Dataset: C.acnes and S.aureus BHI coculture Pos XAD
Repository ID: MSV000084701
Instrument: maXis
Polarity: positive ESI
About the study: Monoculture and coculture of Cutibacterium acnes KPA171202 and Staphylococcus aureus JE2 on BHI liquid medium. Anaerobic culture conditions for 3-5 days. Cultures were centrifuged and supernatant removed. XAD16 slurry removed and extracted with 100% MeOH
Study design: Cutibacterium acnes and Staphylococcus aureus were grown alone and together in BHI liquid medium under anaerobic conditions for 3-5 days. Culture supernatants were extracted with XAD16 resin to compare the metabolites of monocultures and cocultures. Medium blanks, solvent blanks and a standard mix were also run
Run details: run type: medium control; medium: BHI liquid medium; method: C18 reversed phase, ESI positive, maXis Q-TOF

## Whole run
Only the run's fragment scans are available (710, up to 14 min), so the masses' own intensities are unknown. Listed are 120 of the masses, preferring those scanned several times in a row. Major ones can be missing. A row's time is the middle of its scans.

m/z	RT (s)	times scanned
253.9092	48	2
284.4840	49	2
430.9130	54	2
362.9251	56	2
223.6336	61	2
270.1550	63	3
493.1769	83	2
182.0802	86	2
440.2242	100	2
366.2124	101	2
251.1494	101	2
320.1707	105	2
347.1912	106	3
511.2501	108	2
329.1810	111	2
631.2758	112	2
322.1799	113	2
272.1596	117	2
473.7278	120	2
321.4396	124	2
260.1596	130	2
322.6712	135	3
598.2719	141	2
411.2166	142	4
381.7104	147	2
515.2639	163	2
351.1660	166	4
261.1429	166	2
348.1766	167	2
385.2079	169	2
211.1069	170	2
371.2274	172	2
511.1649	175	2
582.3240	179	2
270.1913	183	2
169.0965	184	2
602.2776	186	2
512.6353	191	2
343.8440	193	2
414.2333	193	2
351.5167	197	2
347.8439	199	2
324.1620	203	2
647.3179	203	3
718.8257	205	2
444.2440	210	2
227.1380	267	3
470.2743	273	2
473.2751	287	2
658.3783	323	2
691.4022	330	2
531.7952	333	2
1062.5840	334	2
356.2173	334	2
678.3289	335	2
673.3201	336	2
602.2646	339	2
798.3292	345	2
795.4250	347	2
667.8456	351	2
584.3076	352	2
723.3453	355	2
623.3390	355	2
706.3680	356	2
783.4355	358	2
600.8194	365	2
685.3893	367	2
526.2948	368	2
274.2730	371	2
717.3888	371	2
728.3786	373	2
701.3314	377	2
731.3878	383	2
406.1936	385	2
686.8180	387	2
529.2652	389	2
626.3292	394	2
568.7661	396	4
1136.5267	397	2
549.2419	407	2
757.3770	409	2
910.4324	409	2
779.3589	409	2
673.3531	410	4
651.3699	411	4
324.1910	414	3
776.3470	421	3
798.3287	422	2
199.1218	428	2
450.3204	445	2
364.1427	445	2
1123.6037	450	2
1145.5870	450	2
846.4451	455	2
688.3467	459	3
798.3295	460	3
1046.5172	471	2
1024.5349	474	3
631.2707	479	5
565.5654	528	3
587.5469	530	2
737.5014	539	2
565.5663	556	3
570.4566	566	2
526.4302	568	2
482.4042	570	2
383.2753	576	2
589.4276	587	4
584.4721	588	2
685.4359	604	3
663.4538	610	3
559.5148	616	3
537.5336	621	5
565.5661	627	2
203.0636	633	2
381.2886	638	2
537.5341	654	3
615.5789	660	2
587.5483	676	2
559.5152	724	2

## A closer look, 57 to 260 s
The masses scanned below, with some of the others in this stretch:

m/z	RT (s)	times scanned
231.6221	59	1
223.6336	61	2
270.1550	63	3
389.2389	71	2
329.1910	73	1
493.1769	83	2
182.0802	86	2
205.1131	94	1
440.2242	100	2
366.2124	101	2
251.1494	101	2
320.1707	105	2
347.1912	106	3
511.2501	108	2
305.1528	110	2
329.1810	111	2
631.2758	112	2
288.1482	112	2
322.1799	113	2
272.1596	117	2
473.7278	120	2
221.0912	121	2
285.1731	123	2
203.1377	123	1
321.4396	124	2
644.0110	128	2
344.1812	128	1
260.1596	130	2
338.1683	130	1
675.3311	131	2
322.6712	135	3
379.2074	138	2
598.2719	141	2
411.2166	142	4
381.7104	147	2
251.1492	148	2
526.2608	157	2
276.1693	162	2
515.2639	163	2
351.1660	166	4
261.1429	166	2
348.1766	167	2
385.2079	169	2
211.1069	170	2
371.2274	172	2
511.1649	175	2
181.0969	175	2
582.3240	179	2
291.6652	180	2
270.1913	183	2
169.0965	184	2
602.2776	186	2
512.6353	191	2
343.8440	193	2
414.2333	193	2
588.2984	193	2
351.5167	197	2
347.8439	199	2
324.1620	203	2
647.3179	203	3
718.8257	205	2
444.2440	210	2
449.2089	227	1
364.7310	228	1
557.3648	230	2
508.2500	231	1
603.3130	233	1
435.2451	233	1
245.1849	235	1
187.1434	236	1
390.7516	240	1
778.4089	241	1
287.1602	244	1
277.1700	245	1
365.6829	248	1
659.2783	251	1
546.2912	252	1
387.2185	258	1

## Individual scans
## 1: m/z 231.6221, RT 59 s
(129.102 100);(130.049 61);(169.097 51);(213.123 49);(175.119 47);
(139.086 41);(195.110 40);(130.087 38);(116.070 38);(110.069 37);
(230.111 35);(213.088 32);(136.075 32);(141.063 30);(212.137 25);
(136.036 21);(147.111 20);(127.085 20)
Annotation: Formula: undetermined. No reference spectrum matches.

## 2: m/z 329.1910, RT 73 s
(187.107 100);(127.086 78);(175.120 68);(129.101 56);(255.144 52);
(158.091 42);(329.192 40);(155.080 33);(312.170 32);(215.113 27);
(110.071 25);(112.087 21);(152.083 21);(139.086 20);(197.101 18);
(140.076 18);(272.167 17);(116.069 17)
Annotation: Best ion formula, uncertain: C13H25N6O4+.
Peak assignments:
- 110.071: C5H8N3+
- 112.087: C5H10N3+
- 116.069: C5H10NO2+
- 127.086: C6H11N2O+
- 129.101: C6H13N2O+
- 139.086: C7H11N2O+
- 152.083: C9H12O2+•
- 158.091: C6H12N3O2+
- 187.107: C8H15N2O3+
- 197.101: C8H13N4O2+
- 215.113: C8H15N4O3+
- 255.144: C11H19N4O3+
- 329.192: precursor
Structure candidates for C13H24N6O4 [M+H]+, most likely first:
- 31% H-Gly-Pro-Arg-OH, NCC(=O)N1CCCC1C(=O)NC(CCCN=C(N)N)C(=O)O
- 30% prolylglycylarginine, NC(N)=NCCCC(NC(=O)CNC(=O)C1CCCN1)C(=O)O
- 39% none of these

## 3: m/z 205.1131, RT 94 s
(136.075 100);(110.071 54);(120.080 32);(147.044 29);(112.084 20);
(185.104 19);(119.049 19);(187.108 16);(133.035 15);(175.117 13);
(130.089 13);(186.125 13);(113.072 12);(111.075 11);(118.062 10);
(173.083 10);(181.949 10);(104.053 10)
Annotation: Formula: undetermined. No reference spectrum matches.

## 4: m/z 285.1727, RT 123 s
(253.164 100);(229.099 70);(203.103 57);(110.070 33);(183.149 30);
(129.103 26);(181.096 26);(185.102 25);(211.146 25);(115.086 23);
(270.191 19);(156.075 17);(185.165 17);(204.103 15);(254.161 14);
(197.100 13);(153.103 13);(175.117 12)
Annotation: Low-mass fragments fit 153.103 C8H13N2O+, 129.103 C6H13N2O+, 115.086 C5H11N2O+, 110.070 C5H8N3+. Possible markers: 110.070 (histidine immonium). Formula: undetermined. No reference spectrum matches.

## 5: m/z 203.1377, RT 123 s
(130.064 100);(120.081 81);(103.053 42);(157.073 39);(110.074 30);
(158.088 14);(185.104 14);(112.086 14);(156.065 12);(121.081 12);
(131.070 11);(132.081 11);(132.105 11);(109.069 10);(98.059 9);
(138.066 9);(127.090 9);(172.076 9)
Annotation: Low-mass fragments fit 131.070 C6H11O3+. Formula: undetermined. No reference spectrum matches.

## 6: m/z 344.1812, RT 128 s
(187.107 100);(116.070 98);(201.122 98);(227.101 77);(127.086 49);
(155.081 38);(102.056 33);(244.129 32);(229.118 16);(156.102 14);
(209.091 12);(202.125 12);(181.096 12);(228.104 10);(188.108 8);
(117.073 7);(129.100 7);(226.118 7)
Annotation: Best ion formula, uncertain: C15H26N3O6+.
Peak assignments:
- 116.070: C5H10NO2+
- 127.086: C6H11N2O+
- 155.081: C7H11N2O2+
- 156.102: C8H14NO2+
- 181.096: C9H13N2O2+
- 187.107: C8H15N2O3+
- 201.122: C9H17N2O3+
- 209.091: C10H13N2O3+
- 226.118: C10H16N3O3+
- 227.101: C10H15N2O4+
- 229.118: C10H17N2O4+
- 244.129: C10H18N3O4+

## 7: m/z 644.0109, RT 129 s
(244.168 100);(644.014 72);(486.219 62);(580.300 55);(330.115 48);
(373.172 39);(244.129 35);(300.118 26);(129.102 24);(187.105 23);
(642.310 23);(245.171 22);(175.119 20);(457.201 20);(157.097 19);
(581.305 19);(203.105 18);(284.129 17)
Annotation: Low-mass fragments fit 129.102 C6H13N2O+. Formula: undetermined. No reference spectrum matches.

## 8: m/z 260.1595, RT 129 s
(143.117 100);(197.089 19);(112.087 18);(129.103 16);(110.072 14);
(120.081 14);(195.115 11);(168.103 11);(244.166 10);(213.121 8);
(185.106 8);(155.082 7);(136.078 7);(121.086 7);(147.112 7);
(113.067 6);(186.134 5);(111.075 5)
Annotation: Ion C11H22N3O4+, likely [M+H]+ of C11H21N3O4; structure open. A better scan would help confirm this.
Peak assignments:
- 110.072: C5H8N3+
- 112.087: C5H10N3+
- 120.081: C8H10N+
- 143.117: C7H15N2O+
- 147.112: C6H15N2O2+
- 155.082: C7H11N2O2+

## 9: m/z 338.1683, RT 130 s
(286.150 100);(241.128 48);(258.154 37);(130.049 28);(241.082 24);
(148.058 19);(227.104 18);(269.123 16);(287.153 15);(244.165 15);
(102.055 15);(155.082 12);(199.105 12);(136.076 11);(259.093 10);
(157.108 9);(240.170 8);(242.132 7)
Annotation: Low-mass fragments fit 136.076 C8H10NO+, 130.049 C5H8NO3+, 102.055 C4H8NO2+. Formula: undetermined. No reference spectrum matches.

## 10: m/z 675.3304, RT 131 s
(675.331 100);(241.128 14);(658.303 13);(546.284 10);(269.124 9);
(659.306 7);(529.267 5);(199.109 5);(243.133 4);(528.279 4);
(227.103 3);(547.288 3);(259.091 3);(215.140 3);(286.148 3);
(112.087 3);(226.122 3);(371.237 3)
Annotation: Ion C27H47N8O12+, likely [M+H]+ of C27H46N8O12; structure open. Class: Polypeptides.
Peak assignments:
- 112.087: C5H10N3+
- 199.109: C12H13N3+•
- 215.140: C13H17N3+•
- 226.122: C15H16NO+
- 259.091: C10H15N2O6+
- 286.148: C10H24NO8+
- 529.267: C20H41N4O12+
- 658.303: C27H44N7O12+
- 659.306: C27H45N7O12+•
- 675.331: precursor
Structure candidates for C27H46N8O12 [M+H]+, most likely first:
- 16% CC(C)CC(NC(=O)C(CCC(=O)O)NC(=O)C(N)CCCN=C(N)N)C(=O)NC(CCC(=O)O)C(=O)NC(CCC(=O)O)C(=O)O
- 5% CCC(C)C(NC(=O)C(CCC(=O)O)NC(=O)C(N)CCCNC(=N)N)C(=O)NC(CCC(=O)O)C(=O)NC(CCC(=O)O)C(=O)O (in silico)
- 79% none of these

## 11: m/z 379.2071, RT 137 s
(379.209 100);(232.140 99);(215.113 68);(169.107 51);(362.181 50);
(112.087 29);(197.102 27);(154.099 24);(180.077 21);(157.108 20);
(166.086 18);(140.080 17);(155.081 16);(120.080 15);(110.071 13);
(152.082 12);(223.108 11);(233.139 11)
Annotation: Likely Arg-Gly-Phe, NC(N)=NCCCC(N)C(=O)NCC(=O)NC(Cc1ccccc1)C(=O)O or a close isomer (C17H26N6O4, [M+H]+). Class: Polypeptides.
Peak assignments:
- 110.071: C5H8N3+
- 112.087: C5H10N3+
- 120.080: C8H10N+
- 140.080: C6H10N3O+
- 152.082: C7H10N3O+
- 155.081: C7H11N2O2+
- 157.108: C6H13N4O+
- 166.086: C9H12NO2+
- 169.107: C7H13N4O+
- 197.102: C8H13N4O2+
- 215.113: C8H15N4O3+
- 223.108: C11H15N2O3+
- 232.140: C8H18N5O3+
- 233.139: C12H17N4O+
- 362.181: C17H24N5O4+
- 379.209: precursor

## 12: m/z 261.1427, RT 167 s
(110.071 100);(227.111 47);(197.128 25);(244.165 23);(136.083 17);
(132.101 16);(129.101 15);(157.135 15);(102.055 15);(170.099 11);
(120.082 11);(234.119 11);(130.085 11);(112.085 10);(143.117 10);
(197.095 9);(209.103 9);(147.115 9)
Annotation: Ion C11H21N2O5+, likely [M+H]+ of C11H20N2O5; structure open. Class: Carboxylic acids and derivatives.
Peak assignments:
- 102.055: C4H8NO2+
- 129.101: C6H13N2O+
- 130.085: C6H12NO2+
- 132.101: C6H14NO2+
- 143.117: C7H15N2O+
- 197.128: C10H17N2O2+

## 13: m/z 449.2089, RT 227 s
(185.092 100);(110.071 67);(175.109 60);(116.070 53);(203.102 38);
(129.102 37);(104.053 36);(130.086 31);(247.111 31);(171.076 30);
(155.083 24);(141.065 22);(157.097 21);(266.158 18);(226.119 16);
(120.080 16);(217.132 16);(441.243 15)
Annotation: [M+H]+ of C18H32N4O7S; a weak lead is CSCCC(NC(=O)C(NC(=O)C(N)C(C)O)C(C)O)C(=O)N1CCCC1C(=O)O or something close to it.
Peak assignments:
- 104.053: C4H10NS+
- 110.071: C5H8N3+
- 116.070: C5H10NO2+
- 120.080: C8H10N+
- 129.102: C6H13N2O+
- 130.086: C6H12NO2+
- 141.065: C6H9N2O2+
- 157.097: C7H13N2O2+
- 171.076: C7H11N2O3+
- 185.092: C8H13N2O3+
- 203.102: C8H15N2O4+
- 217.132: C13H17N2O+
- 247.111: C10H19N2O3S+
- 266.158: C11H24NO6+

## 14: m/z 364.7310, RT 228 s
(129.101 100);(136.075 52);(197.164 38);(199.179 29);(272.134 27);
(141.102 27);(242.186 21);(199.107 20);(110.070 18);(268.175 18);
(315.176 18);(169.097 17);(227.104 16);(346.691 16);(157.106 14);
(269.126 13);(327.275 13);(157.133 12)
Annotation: Low-mass fragments fit 157.133 C8H17N2O+, 141.102 C7H13N2O+, 110.070 C5H8N3+. Possible markers: 110.070 (histidine immonium). Formula: undetermined. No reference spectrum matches.

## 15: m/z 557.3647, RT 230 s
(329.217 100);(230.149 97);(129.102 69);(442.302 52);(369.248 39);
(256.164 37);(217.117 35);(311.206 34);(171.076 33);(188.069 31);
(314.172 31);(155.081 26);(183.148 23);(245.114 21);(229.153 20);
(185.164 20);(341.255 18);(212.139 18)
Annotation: [M+H]+ of C26H48N6O7; a weak lead is CCC(C)C(NC(=O)C(NC(=O)C(CCCCN)NC(=O)C(N)C(C)O)C(C)C)C(=O)N1CCCC1C(=O)O or something close to it.
Peak assignments:
- 129.102: C6H13N2O+
- 155.081: C7H11N2O2+
- 171.076: C7H11N2O3+
- 183.148: C10H19N2O+
- 185.164: C10H21N2O+
- 212.139: C10H18N3O2+
- 217.117: C9H17N2O4+
- 230.149: C10H20N3O3+
- 256.164: C12H22N3O3+
- 329.217: C15H29N4O4+
- 369.248: C18H33N4O4+
- 442.302: C21H40N5O5+
Structure candidates for C26H48N6O7 [M+H]+, most likely first:
- 37% CCC(C)C(NC(=O)C(NC(=O)C(CCCCN)NC(=O)C(N)C(C)O)C(C)C)C(=O)N1CCCC1C(=O)O
- 63% none of these

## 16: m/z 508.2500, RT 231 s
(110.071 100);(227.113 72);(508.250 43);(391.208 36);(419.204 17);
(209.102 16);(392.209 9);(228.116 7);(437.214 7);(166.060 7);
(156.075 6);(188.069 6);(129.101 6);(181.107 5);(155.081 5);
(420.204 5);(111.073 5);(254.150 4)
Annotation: Ion C22H34N7O7+, likely [M+H]+ of C22H33N7O7; structure open.
Peak assignments:
- 110.071: C5H8N3+
- 129.101: C6H13N2O+
- 155.081: C7H11N2O2+
- 156.075: C6H10N3O2+
- 166.060: C7H8N3O2+
- 188.069: C11H10NO2+
- 254.150: C12H20N3O3+
- 391.208: C18H27N6O4+
- 419.204: C19H27N6O5+
- 437.214: C19H29N6O6+
- 508.250: precursor

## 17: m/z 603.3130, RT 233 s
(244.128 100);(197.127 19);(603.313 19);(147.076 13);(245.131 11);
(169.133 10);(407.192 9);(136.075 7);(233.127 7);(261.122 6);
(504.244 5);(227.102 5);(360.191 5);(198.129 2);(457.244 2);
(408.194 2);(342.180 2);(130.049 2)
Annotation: Likely CC(C)C(N)C(=O)N1CCCC1C(=O)NC(Cc1ccc(O)cc1)C(=O)N1CCCC1C(=O)NC(CCC(N)=O)C(=O)O or a close isomer (C29H42N6O8, [M+H]+). Class: Polypeptides.
Peak assignments:
- 136.075: C8H10NO+
- 147.076: C5H11N2O3+
- 169.133: C9H17N2O+
- 197.127: C10H17N2O2+
- 233.127: C13H17N2O2+
- 244.128: C10H18N3O4+
- 261.122: C14H17N2O3+
- 360.191: C19H26N3O4+
- 407.192: C19H27N4O6+
- 504.244: C24H34N5O7+
- 603.313: precursor

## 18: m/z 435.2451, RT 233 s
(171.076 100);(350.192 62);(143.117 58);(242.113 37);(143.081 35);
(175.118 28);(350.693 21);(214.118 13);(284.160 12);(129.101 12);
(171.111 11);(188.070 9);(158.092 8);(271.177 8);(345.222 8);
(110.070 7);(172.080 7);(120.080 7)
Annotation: Low-mass fragments fit 171.076 C7H11N2O3+, 143.081 C6H11N2O2+, 120.080 C8H10N+, 110.070 C5H8N3+. Formula: undetermined. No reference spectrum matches.

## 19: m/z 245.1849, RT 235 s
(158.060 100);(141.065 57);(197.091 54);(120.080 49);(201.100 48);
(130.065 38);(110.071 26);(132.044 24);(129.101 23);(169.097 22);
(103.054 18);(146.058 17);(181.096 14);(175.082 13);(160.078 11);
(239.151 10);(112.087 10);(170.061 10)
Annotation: Formula: undetermined. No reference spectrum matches.

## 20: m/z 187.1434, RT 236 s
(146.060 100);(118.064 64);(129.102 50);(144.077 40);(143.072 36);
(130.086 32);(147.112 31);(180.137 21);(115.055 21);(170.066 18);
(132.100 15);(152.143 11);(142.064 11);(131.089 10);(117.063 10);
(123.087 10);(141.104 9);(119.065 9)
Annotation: The ion is C9H19N2O2+. A better scan would help confirm this. Much of the strong signal is not assigned to this ion.

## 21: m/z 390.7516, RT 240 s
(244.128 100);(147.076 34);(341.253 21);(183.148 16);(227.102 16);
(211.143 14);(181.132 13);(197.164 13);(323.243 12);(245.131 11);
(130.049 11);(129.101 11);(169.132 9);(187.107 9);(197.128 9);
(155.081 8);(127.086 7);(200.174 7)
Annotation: Low-mass fragments fit 147.076 C5H11N2O3+, 130.049 C5H8NO3+. Formula: undetermined. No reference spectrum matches.

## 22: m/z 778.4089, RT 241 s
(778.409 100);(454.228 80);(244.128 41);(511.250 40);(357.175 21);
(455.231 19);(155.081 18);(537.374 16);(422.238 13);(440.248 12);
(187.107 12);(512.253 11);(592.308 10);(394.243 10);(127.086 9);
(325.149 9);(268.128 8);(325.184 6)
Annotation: Ion C35H56N9O11+, likely [M+H]+ of C35H55N9O11; structure open.
Peak assignments:
- 127.086: C6H11N2O+
- 155.081: C7H11N2O2+
- 187.107: C8H15N2O3+
- 244.128: C10H18N3O4+
- 268.128: C12H18N3O4+
- 778.409: precursor
Structure candidates for C35H55N9O11 [M+H]+, most likely first:
- 11% CC(C)CC(NC(=O)C1CCCN1C(=O)CN)C(=O)NCC(=O)N1CCCC1C(=O)N1CC(O)CC1C(=O)NCC(=O)N1CCCC1C(=O)NC(C)C(=O)O (in silico)
- 89% none of these

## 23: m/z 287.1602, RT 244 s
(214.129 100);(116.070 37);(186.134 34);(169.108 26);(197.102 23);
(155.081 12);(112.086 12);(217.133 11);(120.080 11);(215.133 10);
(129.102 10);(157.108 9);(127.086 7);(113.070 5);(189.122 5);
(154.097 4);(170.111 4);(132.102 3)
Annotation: Low-mass fragments fit 157.108 C6H13N4O+, 129.102 C6H13N2O+, 120.080 C8H10N+, 116.070 C5H10NO2+, 113.070 C5H9N2O+, 112.086 C5H10N3+. Formula: undetermined. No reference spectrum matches.

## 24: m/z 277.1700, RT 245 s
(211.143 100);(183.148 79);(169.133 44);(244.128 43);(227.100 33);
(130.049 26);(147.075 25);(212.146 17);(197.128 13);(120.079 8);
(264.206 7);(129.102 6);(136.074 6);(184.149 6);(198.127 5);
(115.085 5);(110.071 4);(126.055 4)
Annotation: Formula: undetermined. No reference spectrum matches.

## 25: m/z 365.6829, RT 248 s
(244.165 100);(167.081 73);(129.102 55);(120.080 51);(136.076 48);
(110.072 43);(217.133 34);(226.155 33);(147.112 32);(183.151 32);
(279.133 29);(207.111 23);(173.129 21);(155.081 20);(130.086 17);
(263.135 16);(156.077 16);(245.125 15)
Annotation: Low-mass fragments fit 147.112 C6H15N2O2+, 120.080 C8H10N+. Possible markers: 120.080 (phenylalanine immonium). Formula: undetermined. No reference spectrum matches.

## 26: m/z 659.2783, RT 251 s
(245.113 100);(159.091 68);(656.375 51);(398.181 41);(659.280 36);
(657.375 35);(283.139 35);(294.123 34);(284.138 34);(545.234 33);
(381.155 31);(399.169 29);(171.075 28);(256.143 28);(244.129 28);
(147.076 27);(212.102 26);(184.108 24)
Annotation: Likely NC(=O)CCC(NC(=O)C(CC(=O)O)NC(=O)C(Cc1c[nH]c2ccccc12)NC(=O)C1CCCN1C(=O)C(N)CC(N)=O)C(=O)O or a close isomer (C29H38N8O10, [M+H]+). Class: Polypeptides.
Peak assignments:
- 147.076: C5H11N2O3+
- 159.091: C10H11N2+
- 184.108: C8H14N3O2+
- 212.102: C9H14N3O3+
- 256.143: C15H18N3O+
- 284.138: C16H18N3O2+
- 294.123: C17H16N3O2+
- 545.234: C25H33N6O8+
- 659.280: precursor

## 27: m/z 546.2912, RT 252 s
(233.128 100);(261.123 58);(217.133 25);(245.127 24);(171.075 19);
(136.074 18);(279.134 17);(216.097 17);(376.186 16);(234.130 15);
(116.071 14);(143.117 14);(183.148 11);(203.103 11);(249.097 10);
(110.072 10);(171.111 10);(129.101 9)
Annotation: [M+H]+ of C27H39N5O7; a weak lead is CC(N)C(=O)NC(C(=O)N1CCCC1C(=O)NC(Cc1ccc(O)cc1)C(=O)N1CCCC1C(=O)O)C(C)C or something close to it. Class: Polypeptides.
Peak assignments:
- 116.071: C5H10NO2+
- 129.101: C6H13N2O+
- 136.074: C8H10NO+
- 143.117: C7H15N2O+
- 171.075: C7H11N2O3+
- 171.111: C8H15N2O2+
- 203.103: C8H15N2O4+
- 216.097: C8H14N3O4+
- 217.133: C13H17N2O+
- 233.128: C13H17N2O2+
- 245.127: C14H17N2O2+
- 261.123: C14H17N2O3+
- 279.134: C14H19N2O4+
- 376.186: C19H26N3O5+

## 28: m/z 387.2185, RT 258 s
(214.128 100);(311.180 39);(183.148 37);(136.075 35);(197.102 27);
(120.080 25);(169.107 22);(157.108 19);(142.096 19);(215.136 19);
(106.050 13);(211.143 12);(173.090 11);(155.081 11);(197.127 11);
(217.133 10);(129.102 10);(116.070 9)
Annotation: Low-mass fragments fit 169.107 C7H13N4O+, 142.096 C6H12N3O+, 120.080 C8H10N+, 116.070 C5H10NO2+, 106.050 C3H8NO3+. Possible markers: 120.080 (phenylalanine immonium). Formula: undetermined. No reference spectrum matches.

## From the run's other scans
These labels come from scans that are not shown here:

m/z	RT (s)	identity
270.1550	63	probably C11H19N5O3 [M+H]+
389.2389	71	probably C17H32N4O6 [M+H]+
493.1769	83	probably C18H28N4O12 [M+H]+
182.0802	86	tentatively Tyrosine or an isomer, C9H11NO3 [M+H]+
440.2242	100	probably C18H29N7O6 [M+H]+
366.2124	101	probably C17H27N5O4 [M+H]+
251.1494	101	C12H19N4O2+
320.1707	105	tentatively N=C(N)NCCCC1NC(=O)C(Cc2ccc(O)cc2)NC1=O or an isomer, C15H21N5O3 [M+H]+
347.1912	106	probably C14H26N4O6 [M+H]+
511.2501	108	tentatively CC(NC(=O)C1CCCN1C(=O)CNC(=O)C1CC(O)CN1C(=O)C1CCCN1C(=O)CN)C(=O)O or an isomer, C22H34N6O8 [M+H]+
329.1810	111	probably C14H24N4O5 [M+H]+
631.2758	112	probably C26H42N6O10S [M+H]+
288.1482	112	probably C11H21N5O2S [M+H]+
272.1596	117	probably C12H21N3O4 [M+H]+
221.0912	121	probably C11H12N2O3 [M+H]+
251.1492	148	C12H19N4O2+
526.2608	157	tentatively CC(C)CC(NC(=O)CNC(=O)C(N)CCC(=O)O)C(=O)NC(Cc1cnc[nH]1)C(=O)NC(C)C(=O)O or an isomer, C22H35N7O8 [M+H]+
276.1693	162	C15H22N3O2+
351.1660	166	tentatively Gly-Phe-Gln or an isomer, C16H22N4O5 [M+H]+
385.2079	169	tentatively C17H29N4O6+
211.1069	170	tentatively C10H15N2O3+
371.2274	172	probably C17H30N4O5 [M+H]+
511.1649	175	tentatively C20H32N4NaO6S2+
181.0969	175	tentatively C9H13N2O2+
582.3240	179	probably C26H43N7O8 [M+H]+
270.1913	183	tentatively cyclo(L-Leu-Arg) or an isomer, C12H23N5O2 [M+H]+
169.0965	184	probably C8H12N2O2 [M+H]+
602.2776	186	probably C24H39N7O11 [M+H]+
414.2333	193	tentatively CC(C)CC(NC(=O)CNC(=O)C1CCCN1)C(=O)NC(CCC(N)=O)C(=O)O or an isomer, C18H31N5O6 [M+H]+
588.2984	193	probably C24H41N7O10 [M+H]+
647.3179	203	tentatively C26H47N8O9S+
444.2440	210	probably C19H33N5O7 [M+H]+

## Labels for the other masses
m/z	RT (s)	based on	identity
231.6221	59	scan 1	unassigned
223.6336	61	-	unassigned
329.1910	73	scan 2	tentatively C13H25N6O4+
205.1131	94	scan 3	unassigned
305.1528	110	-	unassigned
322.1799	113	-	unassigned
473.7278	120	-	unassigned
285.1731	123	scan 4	unassigned
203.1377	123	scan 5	unassigned
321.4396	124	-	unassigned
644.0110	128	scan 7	unassigned
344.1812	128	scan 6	tentatively C15H26N3O6+
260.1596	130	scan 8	probably C11H21N3O4 [M+H]+
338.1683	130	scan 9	unassigned
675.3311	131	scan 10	probably C27H46N8O12 [M+H]+
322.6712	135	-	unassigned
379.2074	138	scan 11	likely Arg-Gly-Phe or an isomer, C17H26N6O4 [M+H]+
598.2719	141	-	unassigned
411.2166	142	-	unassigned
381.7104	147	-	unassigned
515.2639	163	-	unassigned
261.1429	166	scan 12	probably C11H20N2O5 [M+H]+
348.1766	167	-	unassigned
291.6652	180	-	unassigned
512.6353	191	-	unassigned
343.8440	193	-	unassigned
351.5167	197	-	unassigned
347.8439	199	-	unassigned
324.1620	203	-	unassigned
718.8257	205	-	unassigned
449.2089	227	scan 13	tentatively CSCCC(NC(=O)C(NC(=O)C(N)C(C)O)C(C)O)C(=O)N1CCCC1C(=O)O or an isomer, C18H32N4O7S [M+H]+
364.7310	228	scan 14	unassigned
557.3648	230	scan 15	tentatively CCC(C)C(NC(=O)C(NC(=O)C(CCCCN)NC(=O)C(N)C(C)O)C(C)C)C(=O)N1CCCC1C(=O)O or an isomer, C26H48N6O7 [M+H]+
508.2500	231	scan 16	probably C22H33N7O7 [M+H]+
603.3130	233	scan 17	likely CC(C)C(N)C(=O)N1CCCC1C(=O)NC(Cc1ccc(O)cc1)C(=O)N1CCCC1C(=O)NC(CCC(N)=O)C(=O)O or an isomer, C29H42N6O8 [M+H]+
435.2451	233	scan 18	unassigned
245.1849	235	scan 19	unassigned
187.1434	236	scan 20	probably C9H19N2O2+ (the spectrum may be mixed)
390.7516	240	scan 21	unassigned
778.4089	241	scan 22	probably C35H55N9O11 [M+H]+
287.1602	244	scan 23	unassigned
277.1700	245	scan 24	unassigned
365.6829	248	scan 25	unassigned
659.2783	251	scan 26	likely NC(=O)CCC(NC(=O)C(CC(=O)O)NC(=O)C(Cc1c[nH]c2ccccc12)NC(=O)C1CCCN1C(=O)C(N)CC(N)=O)C(=O)O or an isomer, C29H38N8O10 [M+H]+
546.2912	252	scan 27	tentatively CC(N)C(=O)NC(C(=O)N1CCCC1C(=O)NC(Cc1ccc(O)cc1)C(=O)N1CCCC1C(=O)O)C(C)C or an isomer, C27H39N5O7 [M+H]+
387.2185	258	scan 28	unassigned